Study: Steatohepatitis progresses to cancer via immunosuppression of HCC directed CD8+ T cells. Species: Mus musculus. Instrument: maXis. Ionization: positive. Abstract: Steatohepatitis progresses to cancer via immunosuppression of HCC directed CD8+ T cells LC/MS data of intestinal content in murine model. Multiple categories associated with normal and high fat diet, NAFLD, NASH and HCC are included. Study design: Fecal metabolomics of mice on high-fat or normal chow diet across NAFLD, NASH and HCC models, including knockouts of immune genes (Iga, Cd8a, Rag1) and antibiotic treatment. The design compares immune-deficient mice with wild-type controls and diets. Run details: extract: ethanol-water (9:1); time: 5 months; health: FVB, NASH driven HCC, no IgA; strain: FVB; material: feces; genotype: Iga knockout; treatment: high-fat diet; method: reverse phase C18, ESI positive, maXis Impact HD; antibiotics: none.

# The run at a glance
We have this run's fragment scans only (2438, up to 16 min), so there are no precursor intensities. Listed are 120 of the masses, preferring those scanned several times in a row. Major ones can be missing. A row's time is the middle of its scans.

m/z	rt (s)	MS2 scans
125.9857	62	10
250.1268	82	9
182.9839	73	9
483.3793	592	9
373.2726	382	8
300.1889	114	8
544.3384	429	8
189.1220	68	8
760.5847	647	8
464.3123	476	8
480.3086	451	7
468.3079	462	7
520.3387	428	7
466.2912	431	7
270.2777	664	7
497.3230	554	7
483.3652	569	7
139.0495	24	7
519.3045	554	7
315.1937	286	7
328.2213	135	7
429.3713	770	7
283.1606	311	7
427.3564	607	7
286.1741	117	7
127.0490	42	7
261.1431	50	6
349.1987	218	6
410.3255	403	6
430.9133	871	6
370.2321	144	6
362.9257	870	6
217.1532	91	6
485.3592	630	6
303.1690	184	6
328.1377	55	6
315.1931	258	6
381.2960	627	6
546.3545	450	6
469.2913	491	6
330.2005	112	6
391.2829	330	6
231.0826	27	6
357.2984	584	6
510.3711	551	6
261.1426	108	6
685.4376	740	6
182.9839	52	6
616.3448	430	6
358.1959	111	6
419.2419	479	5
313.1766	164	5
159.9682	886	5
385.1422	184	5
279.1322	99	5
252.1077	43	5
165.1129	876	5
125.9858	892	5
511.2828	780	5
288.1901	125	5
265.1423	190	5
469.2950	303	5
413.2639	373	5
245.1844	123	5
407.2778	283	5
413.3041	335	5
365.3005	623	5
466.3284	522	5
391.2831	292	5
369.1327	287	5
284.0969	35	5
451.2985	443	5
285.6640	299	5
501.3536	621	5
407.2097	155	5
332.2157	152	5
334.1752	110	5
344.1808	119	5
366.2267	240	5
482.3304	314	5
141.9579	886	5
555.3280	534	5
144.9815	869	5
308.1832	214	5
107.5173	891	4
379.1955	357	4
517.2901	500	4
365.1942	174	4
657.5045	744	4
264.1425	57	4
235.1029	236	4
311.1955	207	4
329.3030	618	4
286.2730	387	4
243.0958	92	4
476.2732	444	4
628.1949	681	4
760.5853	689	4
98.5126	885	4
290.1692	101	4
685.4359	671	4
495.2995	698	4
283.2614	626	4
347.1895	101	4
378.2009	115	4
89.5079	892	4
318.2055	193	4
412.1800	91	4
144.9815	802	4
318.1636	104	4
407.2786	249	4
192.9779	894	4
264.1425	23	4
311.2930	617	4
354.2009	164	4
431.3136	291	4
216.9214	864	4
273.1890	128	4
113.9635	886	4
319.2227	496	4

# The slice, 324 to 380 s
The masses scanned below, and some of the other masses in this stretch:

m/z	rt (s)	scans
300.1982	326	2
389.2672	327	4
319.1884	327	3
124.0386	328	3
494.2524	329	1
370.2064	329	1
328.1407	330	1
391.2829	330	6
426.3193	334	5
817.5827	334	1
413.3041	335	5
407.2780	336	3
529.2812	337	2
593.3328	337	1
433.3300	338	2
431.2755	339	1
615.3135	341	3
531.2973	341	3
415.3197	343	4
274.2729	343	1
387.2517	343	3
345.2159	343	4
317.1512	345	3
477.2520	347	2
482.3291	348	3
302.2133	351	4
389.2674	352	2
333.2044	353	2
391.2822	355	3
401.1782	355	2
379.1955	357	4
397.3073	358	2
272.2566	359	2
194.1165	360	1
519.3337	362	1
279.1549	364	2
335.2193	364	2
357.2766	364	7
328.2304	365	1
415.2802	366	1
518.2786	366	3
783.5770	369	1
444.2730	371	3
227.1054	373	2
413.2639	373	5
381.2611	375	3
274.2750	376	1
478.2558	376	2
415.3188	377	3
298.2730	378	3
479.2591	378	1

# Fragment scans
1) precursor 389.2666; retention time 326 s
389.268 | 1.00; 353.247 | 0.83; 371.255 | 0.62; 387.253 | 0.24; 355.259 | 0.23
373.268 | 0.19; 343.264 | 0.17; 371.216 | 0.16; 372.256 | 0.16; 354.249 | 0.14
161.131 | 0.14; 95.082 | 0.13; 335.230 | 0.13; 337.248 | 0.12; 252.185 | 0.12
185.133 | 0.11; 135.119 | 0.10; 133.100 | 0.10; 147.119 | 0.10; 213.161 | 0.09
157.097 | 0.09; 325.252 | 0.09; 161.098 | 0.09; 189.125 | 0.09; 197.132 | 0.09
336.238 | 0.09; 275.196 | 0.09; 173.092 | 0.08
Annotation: The ion is C24H37O4+. Likely class: Steroids and steroid derivatives.
Structure candidates for C24H36O4 [M+H]+, most likely first: 3,12-Diketocholanic acid, CC(CCC(=O)O)C1CCC2C3CCC4CC(=O)CCC4(C)C3CC(=O)C12C 0.13; something else 0.87
Fragment ions: m/z 133.100 C10H13+; m/z 161.131 C12H17+; m/z 185.133 C14H17+; m/z 197.132 C15H17+; m/z 325.252 C23H33O+ (CH2O2 + H2O lost); m/z 343.264 C23H35O2+ (CH2O2 lost); m/z 353.247 C24H33O2+ (2 H2O lost); m/z 371.255 C24H35O3+ (H2O lost); m/z 389.268 C24H37O4+ (precursor)

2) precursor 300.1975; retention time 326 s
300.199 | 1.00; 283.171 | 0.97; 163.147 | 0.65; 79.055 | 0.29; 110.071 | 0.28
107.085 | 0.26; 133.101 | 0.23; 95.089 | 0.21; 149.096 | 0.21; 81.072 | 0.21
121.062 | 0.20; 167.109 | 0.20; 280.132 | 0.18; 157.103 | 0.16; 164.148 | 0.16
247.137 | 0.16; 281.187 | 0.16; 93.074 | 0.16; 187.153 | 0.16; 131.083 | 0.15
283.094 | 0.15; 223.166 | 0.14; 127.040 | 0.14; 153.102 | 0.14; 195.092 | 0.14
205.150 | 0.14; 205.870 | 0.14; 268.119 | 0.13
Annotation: Best ion formula, uncertain: C16H30NO2S+. This scan alone may not settle the call.
Fragment ions: m/z 79.055 C6H7+; m/z 107.085 C8H11+; m/z 133.101 C10H13+; m/z 149.096 C10H13O+; m/z 157.103 C9H17S+; m/z 163.147 C12H19+; m/z 187.153 C11H23S+; m/z 223.166 C14H23O2+ (C2H7NS lost); m/z 283.171 C16H27O2S+ (NH3 lost); m/z 300.199 C16H30NO2S+ (precursor)

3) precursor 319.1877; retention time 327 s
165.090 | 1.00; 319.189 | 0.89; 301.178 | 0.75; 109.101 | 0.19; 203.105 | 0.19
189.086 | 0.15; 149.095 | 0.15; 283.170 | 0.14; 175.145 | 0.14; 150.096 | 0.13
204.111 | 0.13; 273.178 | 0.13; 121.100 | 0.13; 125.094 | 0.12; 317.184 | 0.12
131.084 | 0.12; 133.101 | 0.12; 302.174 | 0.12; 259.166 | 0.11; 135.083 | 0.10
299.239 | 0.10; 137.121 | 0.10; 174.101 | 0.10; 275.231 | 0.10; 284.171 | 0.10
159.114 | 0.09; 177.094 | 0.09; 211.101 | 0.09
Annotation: C19H27O4+; most likely C19H26O4 as [M+H]+. No structure assigned.
Fragment ions: m/z 109.101 C8H13+; m/z 121.100 C9H13+; m/z 125.094 C8H13O+; m/z 131.084 C10H11+; m/z 133.101 C10H13+; m/z 149.095 C10H13O+; m/z 165.090 C10H13O2+; m/z 203.105 C13H15O2+; m/z 259.166 C17H23O2+ (C2H4O2 lost); m/z 283.170 C19H23O2+ (2 H2O lost); m/z 301.178 C19H25O3+ (H2O lost)

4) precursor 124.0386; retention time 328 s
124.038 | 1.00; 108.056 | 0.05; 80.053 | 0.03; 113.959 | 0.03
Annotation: The ion is C6H6NO2+. This scan alone may not settle the call.

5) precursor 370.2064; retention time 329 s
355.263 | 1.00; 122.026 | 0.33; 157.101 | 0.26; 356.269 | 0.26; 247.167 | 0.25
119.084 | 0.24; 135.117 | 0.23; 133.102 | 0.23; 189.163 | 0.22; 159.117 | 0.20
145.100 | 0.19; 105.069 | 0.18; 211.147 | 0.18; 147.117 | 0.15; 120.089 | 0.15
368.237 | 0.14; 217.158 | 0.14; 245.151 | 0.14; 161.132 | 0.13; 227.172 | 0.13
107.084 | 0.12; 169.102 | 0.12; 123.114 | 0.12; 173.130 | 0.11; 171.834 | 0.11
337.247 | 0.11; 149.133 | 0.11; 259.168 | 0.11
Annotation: Low-mass fragments fit 161.132 C12H17+, 157.101 C12H13+, 149.133 C11H17+, 147.117 C11H15+, 135.117 C10H15+.

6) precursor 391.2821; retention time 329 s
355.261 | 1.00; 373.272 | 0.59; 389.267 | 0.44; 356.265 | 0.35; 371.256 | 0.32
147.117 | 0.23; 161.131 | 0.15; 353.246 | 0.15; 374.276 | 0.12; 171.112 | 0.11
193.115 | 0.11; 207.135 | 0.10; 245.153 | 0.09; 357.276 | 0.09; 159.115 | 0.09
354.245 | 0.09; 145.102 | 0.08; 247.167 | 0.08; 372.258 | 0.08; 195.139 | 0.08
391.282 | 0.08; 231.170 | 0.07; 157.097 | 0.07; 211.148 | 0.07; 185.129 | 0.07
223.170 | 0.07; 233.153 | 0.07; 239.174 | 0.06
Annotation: The ion is C24H39O4+. Likely class: Steroids and steroid derivatives.
Fragment ions: m/z 145.102 C11H13+; m/z 147.117 C11H15+; m/z 161.131 C12H17+; m/z 195.139 C12H19O2+; m/z 207.135 C13H19O2+; m/z 211.148 C16H19+; m/z 223.170 C14H23O2+; m/z 233.153 C15H21O2+; m/z 245.153 C16H21O2+; m/z 247.167 C16H23O2+; m/z 355.261 C24H35O2+ (2 H2O lost); m/z 373.272 C24H37O3+ (H2O lost); m/z 391.282 C24H39O4+ (precursor)

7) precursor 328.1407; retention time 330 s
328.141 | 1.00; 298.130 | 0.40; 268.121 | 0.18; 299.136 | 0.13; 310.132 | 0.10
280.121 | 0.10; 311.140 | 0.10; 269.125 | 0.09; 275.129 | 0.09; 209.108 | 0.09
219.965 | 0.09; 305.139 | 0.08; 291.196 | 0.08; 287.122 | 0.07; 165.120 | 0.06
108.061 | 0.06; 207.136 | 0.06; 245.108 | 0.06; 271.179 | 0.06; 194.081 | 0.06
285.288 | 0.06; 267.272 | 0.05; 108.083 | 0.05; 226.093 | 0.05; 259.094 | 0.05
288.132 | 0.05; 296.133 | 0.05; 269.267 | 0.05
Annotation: Mass differences fit H2O to 310.132, CH2O to 298.130, C2H4O2 to 268.121.

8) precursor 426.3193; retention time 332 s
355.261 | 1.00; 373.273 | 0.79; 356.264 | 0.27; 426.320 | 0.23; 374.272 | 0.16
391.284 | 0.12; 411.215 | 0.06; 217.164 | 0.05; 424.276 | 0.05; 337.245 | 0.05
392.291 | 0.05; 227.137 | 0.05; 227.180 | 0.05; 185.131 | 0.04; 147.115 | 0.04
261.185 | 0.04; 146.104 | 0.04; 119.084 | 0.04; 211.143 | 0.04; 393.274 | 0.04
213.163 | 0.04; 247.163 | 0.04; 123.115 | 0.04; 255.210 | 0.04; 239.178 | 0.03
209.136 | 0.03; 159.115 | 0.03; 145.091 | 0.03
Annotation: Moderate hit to cholic acid, C1(C(C)CCC(=O)O)CCC2C3C(O)CC4CC(O)CCC4(C)C3CC(O)C12C; C24H40O5 as [M+NH4]+. The formula is firmer than the structure. Belongs to Lipids and lipid-like molecules > Steroids and steroid derivatives.
Fragment ions: m/z 119.084 C9H11+; m/z 159.115 C12H15+; m/z 185.131 C14H17+; m/z 209.136 C9H21O5+; m/z 213.163 C16H21+; m/z 227.180 C17H23+; m/z 355.261 C24H35O2+; m/z 373.273 C24H37O3+ (2 H2O + NH3 lost); m/z 391.284 C24H39O4+ (H2O + NH3 lost); m/z 426.320 C24H44NO5+ (precursor)

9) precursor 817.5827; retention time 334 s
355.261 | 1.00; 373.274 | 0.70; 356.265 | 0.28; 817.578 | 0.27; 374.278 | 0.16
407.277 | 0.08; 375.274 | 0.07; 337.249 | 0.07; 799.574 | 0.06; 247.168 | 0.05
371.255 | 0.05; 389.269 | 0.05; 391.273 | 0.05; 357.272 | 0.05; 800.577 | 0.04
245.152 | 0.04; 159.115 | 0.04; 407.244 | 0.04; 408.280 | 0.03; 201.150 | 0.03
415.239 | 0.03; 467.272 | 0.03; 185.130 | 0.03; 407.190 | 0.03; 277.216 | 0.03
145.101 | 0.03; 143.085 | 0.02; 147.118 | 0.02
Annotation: Comes out with scan 8, and together they fit one molecule, C24H40O5, as [M+NH4]+ there and [2M+H]+ here. The ion is then C48H81O10+.
Fragment ions: m/z 247.168 C16H23O2+; m/z 337.249 C24H33O+; m/z 355.261 C24H35O2+; m/z 371.255 C24H35O3+; m/z 373.274 C24H37O3+; m/z 375.274 C20H39O6+; m/z 389.269 C24H37O4+; m/z 407.277 C24H39O5+; m/z 799.574 C48H79O9+ (H2O lost); m/z 817.578 C48H81O10+ (precursor)

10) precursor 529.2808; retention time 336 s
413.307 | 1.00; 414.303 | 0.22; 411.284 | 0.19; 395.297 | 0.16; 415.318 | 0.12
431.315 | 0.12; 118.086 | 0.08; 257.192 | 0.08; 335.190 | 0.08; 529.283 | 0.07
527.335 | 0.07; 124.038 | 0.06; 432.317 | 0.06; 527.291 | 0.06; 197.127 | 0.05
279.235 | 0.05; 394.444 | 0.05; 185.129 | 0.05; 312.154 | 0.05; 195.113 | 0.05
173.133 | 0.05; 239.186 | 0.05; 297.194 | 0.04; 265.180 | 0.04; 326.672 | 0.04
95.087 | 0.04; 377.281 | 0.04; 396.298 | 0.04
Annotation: The ion is C27H45O8S+. Likely class: Steroids and steroid derivatives.
Fragment ions: m/z 173.133 C13H17+; m/z 265.180 C16H25O3+; m/z 335.190 C16H31O5S+; m/z 413.307 C24H45O3S+; m/z 431.315 C27H43O4+ (H2O4S lost); m/z 529.283 C27H45O8S+ (precursor)

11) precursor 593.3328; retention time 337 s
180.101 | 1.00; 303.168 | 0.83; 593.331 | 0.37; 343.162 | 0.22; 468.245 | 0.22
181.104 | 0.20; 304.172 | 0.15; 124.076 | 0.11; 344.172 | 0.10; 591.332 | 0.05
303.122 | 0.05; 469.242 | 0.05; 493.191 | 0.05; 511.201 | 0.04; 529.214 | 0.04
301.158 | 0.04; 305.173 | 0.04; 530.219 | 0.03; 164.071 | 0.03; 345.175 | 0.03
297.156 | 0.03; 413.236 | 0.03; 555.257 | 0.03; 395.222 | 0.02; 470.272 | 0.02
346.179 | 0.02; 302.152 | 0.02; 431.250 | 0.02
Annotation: C33H45N4O6+; most likely C33H44N4O6 as [M+H]+. No structure assigned. Likely class: Tetrapyrroles and derivatives.
Structure candidates for C33H44N4O6 [M+H]+, most likely first: Urobilinogen, CCC1=C(C)C(Cc2[nH]c(Cc3[nH]c(CC4NC(=O)C(C)=C4CC)c(C)c3CCC(=O)O)c(CCC(=O)O)c2C)NC1=O 0.47; CCC1=C(C)C(Cc2[nH]c(Cc3[nH]c(CC4NC(=O)C(CC)=C4C)c(C)c3CCC(=O)O)c(CCC(=O)O)c2C)NC1=O 0.14; something else 0.39
Fragment ions: m/z 124.076 C7H10NO+; m/z 180.101 C10H14NO2+; m/z 468.245 C26H34N3O5+; m/z 469.242 C25H33N4O5+; m/z 593.331 C33H45N4O6+ (precursor)

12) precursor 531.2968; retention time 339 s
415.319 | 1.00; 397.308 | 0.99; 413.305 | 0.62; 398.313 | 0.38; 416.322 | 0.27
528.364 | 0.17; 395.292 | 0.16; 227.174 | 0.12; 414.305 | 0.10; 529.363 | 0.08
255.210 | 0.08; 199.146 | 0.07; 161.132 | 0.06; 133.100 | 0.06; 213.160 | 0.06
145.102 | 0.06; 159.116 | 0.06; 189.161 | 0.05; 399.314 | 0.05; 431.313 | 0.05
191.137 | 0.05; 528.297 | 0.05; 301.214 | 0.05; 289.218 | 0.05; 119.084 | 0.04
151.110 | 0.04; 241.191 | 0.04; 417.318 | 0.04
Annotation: The ion is C27H47O8S+. Likely class: Steroids and steroid derivatives.
Structure candidates, most likely first: 5beta-scymnol sulfate, CC(CCC(O)C(CO)COS(=O)(=O)O)C1CCC2C3C(O)CC4CC(O)CCC4(C)C3CC(O)C12C as [M+H-H2O]+ 0.19; CC(CCCC(C)C1CCC2C3C(O)CC4CC(OS(=O)(=O)O)CCC4(C)C3CC(O)C12C)C(=O)O as [M+H]+ (in silico) 0.03; something else 0.78
Fragment ions: m/z 119.084 C9H11+; m/z 133.100 C10H13+; m/z 145.102 C8H17S+; m/z 151.110 C10H15O+; m/z 159.116 C12H15+; m/z 161.132 C12H17+; m/z 199.146 C15H19+; m/z 255.210 C19H27+; m/z 301.214 C20H29O2+; m/z 397.308 C24H45O2S+; m/z 413.305 C24H45O3S+; m/z 415.319 C24H47O3S+; m/z 417.318 C23H45O6+; m/z 431.313 C27H43O4+

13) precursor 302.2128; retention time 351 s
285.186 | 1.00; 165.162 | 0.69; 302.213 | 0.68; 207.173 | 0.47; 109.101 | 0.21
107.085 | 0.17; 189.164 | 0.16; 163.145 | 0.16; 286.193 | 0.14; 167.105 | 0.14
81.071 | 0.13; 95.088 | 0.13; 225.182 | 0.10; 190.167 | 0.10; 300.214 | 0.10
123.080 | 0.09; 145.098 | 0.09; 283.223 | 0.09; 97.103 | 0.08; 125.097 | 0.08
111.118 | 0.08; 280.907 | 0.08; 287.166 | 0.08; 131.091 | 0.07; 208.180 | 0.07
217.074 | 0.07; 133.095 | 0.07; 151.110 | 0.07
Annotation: The ion is C16H32NO2S+.
Fragment ions: m/z 81.071 C6H9+; m/z 107.085 C8H11+; m/z 109.101 C8H13+; m/z 111.118 C8H15+; m/z 123.080 C8H11O+; m/z 125.097 C8H13O+; m/z 151.110 C10H15O+; m/z 165.162 C12H21+; m/z 167.105 C10H15O2+; m/z 189.164 C14H21+; m/z 207.173 C14H23O+; m/z 225.182 C14H25O2+ (C2H7NS lost); m/z 285.186 C16H29O2S+ (NH3 lost); m/z 302.213 C16H32NO2S+ (precursor)

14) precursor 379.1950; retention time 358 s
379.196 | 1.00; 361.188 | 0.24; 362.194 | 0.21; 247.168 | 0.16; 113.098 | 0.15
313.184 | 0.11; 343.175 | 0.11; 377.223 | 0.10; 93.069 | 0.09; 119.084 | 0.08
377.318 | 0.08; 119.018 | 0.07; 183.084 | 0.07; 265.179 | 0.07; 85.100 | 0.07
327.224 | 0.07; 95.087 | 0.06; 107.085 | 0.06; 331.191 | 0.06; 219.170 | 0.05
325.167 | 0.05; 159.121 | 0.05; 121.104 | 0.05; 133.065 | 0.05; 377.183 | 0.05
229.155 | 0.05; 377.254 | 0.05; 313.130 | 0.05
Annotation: Tentatively 12-[(4-nitro-2,1,3-benzoxadiazol-7-yl)amino]dodecanoic acid, O=C(O)CCCCCCCCCCCNc1ccc([N+](=O)[O-])c2nonc12 or a related isomer (C18H26N4O5, [M+H]+).
Fragment ions: m/z 85.100 C6H13+; m/z 93.069 C7H9+; m/z 107.085 C8H11+; m/z 119.084 C9H11+; m/z 133.065 C9H9O+; m/z 219.170 C10H23N2O3+; m/z 229.155 C11H21N2O3+; m/z 247.168 C16H23O2+; m/z 265.179 C16H25O3+; m/z 313.130 C16H17N4O3+; m/z 313.184 C14H25N4O4+ (C4H2O lost); m/z 325.167 C18H21N4O2+ (3 H2O lost); m/z 343.175 C18H23N4O3+ (2 H2O lost); m/z 361.188 C18H25N4O4+ (H2O lost); m/z 379.196 C18H27N4O5+ (precursor)

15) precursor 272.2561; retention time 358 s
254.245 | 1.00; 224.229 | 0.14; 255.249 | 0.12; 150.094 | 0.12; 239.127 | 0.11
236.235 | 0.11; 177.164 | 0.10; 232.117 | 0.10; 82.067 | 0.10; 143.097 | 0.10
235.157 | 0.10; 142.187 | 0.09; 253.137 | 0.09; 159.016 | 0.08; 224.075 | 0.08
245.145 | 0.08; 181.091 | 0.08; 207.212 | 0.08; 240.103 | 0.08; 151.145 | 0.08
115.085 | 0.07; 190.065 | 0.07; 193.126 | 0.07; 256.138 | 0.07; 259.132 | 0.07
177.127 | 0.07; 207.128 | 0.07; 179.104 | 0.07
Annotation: Best ion formula, uncertain: C16H34NO2+.
Fragment ions: m/z 177.164 C13H21+; m/z 207.212 C15H27+; m/z 236.235 C16H30N+ (2 H2O lost); m/z 254.245 C16H32NO+ (H2O lost)

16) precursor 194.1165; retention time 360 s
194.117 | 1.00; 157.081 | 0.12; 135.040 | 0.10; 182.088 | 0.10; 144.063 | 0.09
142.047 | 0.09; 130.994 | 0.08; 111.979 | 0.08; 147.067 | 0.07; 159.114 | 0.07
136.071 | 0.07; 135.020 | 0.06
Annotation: Best ion formula, uncertain: C11H16NO2+.

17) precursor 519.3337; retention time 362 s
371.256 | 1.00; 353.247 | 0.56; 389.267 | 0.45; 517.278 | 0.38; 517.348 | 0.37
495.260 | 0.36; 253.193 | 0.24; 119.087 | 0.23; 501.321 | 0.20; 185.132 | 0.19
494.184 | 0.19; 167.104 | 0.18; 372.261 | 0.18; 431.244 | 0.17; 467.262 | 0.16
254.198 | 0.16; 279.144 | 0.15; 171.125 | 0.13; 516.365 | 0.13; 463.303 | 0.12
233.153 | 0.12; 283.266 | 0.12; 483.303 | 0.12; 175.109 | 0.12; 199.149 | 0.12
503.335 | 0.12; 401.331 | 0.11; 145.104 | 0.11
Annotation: The ion is C30H47O7+. This scan alone may not settle the call.

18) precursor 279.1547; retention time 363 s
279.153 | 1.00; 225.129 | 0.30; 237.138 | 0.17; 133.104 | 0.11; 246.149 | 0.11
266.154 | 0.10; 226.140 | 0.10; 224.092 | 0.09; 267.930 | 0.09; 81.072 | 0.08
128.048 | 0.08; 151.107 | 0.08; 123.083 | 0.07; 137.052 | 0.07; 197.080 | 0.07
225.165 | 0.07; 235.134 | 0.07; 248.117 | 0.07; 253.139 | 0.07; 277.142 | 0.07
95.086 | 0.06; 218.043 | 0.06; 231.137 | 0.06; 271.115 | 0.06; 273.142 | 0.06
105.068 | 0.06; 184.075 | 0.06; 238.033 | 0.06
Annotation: Best ion formula, uncertain: C14H24NaO4+. This scan alone may not settle the call.

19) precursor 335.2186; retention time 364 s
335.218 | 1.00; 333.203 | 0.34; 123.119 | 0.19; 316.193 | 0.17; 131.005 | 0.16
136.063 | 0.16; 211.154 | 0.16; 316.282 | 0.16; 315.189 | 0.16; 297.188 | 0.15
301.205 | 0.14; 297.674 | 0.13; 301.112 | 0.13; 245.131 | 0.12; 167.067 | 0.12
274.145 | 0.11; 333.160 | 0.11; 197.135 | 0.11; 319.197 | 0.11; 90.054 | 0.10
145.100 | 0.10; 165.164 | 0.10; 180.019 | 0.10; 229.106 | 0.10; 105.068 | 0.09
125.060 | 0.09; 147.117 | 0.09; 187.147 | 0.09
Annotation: The ion is C20H31O4+. This scan alone may not settle the call. Some main peaks are unassigned, so the spectrum may be mixed.

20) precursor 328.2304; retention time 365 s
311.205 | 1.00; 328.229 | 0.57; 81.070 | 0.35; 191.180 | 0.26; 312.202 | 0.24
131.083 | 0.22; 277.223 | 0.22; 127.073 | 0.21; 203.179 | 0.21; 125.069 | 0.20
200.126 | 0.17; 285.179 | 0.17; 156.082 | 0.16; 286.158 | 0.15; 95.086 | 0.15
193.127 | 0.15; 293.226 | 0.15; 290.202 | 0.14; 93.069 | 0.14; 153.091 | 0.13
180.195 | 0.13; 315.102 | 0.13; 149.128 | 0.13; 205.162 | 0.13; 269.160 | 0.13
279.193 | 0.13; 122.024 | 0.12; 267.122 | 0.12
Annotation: Best ion formula, uncertain: C18H34NO2S+. This scan alone may not settle the call.

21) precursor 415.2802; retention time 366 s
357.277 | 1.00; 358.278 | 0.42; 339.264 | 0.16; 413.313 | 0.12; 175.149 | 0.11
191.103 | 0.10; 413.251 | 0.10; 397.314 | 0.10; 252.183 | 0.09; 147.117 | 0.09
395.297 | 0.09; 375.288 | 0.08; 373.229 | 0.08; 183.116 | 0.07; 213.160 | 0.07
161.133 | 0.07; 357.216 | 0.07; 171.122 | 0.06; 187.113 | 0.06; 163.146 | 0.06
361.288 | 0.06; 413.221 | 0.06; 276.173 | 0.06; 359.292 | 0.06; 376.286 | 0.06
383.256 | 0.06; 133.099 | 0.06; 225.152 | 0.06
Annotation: C24H40NaO4+; most likely C24H40O4 as [M+Na]+. No structure assigned. Likely class: Steroids and steroid derivatives.
Structure candidates for C24H40O4 [M+Na]+, most likely first: ChenoDeoxyCholic acid, CC(CCC(=O)O)C1CCC2C3C(O)CC4CC(O)CCC4(C)C3CCC12C 0.07; Deoxycholic acid, CC(CCC(=O)O)C1CCC2C3CCC4CC(O)CCC4(C)C3CC(O)C12C 0.05; something else 0.88
Fragment ions: m/z 147.117 C11H15+; m/z 161.133 C12H17+; m/z 175.149 C13H19+; m/z 183.116 C14H15+; m/z 187.113 C13H15O+; m/z 191.103 C10H16NaO2+; m/z 383.256 C23H36NaO3+ (CH4O lost)

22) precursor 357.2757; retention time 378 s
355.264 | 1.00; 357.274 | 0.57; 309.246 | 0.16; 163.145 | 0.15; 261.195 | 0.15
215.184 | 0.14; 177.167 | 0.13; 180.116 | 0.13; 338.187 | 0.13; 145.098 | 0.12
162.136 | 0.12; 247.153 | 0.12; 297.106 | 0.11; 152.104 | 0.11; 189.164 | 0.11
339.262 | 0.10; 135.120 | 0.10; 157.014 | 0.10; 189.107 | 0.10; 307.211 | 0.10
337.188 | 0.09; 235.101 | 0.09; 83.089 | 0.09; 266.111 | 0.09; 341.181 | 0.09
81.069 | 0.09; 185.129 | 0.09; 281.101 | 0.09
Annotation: The ion is C24H37O2+. This scan alone may not settle the call.

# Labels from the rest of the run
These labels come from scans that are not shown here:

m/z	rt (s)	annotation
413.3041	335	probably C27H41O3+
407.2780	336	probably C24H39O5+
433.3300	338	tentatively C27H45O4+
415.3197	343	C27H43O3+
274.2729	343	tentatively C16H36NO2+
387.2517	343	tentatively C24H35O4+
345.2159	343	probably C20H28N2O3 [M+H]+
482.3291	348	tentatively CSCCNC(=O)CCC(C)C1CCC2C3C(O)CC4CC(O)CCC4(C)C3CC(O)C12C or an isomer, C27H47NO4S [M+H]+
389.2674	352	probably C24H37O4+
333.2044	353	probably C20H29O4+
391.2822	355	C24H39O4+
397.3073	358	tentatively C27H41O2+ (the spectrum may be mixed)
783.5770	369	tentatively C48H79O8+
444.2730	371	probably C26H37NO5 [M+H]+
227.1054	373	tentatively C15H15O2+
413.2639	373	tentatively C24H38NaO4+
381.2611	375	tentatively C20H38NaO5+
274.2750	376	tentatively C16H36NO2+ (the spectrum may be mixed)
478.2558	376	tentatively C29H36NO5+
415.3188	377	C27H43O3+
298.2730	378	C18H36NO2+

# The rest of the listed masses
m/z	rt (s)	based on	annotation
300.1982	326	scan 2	tentatively C16H30NO2S+
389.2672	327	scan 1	C24H37O4+
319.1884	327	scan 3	probably C19H26O4 [M+H]+
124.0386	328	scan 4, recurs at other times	probably C6H6NO2+ (perhaps background, or a peak's tail)
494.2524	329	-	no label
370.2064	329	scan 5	no label
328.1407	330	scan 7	no label
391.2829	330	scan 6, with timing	probably [M+H-H2O]+ of the molecule that gives 426.3193 (tentatively cholic acid or an isomer)
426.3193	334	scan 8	tentatively cholic acid or an isomer, C24H40O5 [M+NH4]+
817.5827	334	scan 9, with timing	probably [2M+H]+ of the molecule that gives 426.3193 (tentatively cholic acid or an isomer)
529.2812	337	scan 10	C27H45O8S+
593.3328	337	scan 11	probably C33H44N4O6 [M+H]+
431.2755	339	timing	probably [M+Na]+ of the molecule that gives 426.3193 (tentatively cholic acid or an isomer)
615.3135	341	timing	probably [M+Na]+ of the molecule that gives 593.3328 (C33H44N4O6)
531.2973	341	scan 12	C27H47O8S+
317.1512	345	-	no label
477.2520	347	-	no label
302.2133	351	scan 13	C16H32NO2S+
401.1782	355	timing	probably [M+Na]+ of the molecule that gives 379.1955 (C18H26N4O5)
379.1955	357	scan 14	tentatively 12-[(4-nitro-2,1,3-benzoxadiazol-7-yl)amino]dodecanoic acid or an isomer, C18H26N4O5 [M+H]+
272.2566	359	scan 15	tentatively C16H34NO2+
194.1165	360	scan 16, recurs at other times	tentatively C11H16NO2+ (perhaps background, or a peak's tail)
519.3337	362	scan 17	probably C30H47O7+
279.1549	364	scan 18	tentatively C14H24NaO4+
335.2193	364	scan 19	probably C20H31O4+ (the spectrum may be mixed)
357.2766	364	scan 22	probably C24H37O2+
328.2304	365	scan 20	tentatively C18H34NO2S+
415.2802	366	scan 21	probably C24H40O4 [M+Na]+
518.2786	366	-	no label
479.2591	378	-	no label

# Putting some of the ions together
- At 334 s, 4 masses probably come from one molecule, tentatively cholic acid or an isomer (C24H40O5): 426.3193 [M+NH4]+, 431.2755 [M+Na]+, 391.2829 [M+H-H2O]+ and 817.5827 [2M+H]+.
- At 337 s, 2 masses probably come from one molecule, C33H44N4O6: 593.3328 [M+H]+ and 615.3135 [M+Na]+.
- At 357 s, 2 masses probably come from one molecule, tentatively 12-[(4-nitro-2,1,3-benzoxadiazol-7-yl)amino]dodecanoic acid or an isomer (C18H26N4O5): 379.1955 [M+H]+ and 401.1782 [M+Na]+.